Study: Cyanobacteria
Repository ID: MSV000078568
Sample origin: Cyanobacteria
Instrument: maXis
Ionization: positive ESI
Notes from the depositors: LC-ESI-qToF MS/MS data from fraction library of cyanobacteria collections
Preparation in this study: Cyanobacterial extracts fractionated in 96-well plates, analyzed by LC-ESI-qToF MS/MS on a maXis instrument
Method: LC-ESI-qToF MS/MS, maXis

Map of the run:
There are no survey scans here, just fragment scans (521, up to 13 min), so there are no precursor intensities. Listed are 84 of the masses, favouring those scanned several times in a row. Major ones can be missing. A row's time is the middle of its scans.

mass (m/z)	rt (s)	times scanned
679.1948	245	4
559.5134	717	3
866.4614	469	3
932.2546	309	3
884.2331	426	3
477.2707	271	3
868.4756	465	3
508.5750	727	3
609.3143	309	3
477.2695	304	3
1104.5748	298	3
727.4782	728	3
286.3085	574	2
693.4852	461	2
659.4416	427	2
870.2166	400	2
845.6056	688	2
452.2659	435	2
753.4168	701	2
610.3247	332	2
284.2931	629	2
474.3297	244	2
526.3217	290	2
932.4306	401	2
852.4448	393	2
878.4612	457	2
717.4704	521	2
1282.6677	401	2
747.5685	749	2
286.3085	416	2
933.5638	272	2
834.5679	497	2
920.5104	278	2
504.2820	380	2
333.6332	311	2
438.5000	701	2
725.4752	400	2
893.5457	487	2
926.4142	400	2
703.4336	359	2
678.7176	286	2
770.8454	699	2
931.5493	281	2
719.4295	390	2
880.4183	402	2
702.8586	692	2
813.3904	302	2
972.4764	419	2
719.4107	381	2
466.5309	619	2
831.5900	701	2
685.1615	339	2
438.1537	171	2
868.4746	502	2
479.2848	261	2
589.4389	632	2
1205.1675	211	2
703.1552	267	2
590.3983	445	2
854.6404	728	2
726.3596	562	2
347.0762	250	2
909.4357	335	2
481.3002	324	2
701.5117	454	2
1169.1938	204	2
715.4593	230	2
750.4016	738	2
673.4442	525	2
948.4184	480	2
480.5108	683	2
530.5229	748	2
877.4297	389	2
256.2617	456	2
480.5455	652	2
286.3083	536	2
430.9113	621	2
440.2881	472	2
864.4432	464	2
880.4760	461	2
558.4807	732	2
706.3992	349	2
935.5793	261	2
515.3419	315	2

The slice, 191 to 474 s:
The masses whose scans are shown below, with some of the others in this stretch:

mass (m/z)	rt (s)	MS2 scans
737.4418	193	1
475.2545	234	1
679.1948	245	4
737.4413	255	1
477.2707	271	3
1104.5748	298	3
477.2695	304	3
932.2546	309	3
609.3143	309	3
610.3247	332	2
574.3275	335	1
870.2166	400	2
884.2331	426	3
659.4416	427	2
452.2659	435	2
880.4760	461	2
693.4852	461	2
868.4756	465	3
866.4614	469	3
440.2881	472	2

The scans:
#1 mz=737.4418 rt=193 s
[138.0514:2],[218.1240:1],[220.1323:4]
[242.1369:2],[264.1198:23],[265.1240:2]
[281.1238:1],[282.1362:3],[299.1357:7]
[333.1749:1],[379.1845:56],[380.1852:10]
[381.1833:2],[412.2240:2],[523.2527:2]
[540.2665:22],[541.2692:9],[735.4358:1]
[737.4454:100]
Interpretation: Ion formula probably C40H65O12+. Another ion of the same compound would help confirm this.

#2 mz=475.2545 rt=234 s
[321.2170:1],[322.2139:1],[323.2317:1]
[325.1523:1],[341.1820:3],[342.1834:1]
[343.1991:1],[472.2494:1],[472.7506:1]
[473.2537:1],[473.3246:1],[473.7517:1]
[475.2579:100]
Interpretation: Ion formula probably C27H36N2NaO4+. Another ion of the same compound would help confirm this.

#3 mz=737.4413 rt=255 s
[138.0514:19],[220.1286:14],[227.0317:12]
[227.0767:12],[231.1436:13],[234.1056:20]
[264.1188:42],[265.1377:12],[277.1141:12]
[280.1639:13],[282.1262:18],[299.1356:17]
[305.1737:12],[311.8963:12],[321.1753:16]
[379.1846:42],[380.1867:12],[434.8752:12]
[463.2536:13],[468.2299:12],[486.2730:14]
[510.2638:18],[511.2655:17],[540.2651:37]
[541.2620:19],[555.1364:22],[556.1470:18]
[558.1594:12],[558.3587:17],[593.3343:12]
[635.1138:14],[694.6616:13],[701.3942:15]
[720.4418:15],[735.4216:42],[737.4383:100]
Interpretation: Ion formula probably C40H65O12+. Another ion of the same compound would help confirm this.

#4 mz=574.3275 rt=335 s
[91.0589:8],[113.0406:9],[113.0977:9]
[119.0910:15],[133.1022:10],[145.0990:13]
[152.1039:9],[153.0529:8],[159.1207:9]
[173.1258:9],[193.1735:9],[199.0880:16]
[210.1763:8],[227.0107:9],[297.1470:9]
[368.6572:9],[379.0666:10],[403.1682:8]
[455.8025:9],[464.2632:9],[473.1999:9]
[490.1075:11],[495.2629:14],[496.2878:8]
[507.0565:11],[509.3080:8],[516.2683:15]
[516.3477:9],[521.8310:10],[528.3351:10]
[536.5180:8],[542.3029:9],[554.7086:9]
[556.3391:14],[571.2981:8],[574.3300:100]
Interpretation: Neutral losses: CH4O to 542.3029. Ion formula probably C25H52NO11S+. Another ion of the same compound would help confirm this.

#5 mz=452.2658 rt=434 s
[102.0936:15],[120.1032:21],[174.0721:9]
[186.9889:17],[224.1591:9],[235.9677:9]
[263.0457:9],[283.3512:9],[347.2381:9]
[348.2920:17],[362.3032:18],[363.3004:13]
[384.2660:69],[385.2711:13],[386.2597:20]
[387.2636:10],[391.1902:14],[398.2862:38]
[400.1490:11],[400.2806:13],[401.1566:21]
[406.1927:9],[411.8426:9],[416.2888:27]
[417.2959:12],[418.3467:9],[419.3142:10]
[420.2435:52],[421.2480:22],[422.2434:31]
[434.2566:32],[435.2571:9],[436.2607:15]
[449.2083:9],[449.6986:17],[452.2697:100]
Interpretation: Neutral losses: H2O to 434.2566, HCl to 416.2888. Likely COCC(CO)N(C)C(=O)CCC=CCCCCC(Cl)CCCCCCCCCl or a close isomer (C23H43Cl2NO3, [M+H]+).

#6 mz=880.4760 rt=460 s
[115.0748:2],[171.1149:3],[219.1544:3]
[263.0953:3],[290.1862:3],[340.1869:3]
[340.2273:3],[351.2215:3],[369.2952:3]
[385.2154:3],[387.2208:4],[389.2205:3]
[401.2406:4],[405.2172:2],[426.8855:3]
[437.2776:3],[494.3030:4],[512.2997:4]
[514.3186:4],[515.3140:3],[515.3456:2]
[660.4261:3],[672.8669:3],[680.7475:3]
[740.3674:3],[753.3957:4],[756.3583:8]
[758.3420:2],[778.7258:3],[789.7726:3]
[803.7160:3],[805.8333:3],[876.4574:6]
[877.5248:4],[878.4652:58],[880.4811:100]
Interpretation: Ion formula probably C44H72NaO16+. The selected precursor is its M+1 isotope peak.

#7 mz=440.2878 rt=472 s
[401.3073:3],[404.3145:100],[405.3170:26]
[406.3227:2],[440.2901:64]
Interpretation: C23H44ClNNaO3+; most likely C23H44ClNO3 as [M+Na]+. No structure assigned.
Ranked candidates for C23H44ClNO3 [M+Na]+:
  Columbamide H, CCCCCCCCC(Cl)CCCCC=CCCC(=O)N(C)C(CO)COC, p=0.26
  methyl 3-chloro-2-hydroxyiminodocosanoate, CCCCCCCCCCCCCCCCCCCC(Cl)C(=NO)C(=O)OC, p=0.04
  none of these, p=0.70

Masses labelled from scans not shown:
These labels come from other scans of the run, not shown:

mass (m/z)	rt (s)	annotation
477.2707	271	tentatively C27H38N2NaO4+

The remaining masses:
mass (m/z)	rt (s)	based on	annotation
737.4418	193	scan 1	tentatively C40H65O12+
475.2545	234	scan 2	tentatively C27H36N2NaO4+
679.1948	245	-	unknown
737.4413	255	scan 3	tentatively C40H65O12+
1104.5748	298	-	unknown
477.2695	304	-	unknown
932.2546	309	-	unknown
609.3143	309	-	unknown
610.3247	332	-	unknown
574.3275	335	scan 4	tentatively C25H52NO11S+
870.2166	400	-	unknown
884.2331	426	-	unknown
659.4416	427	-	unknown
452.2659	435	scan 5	likely COCC(CO)N(C)C(=O)CCC=CCCCCC(Cl)CCCCCCCCCl or an isomer, C23H43Cl2NO3 [M+H]+
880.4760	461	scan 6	perhaps an isotope peak of C44H72NaO16+
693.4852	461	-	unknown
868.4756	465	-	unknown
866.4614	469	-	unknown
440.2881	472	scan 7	probably C23H44ClNO3 [M+Na]+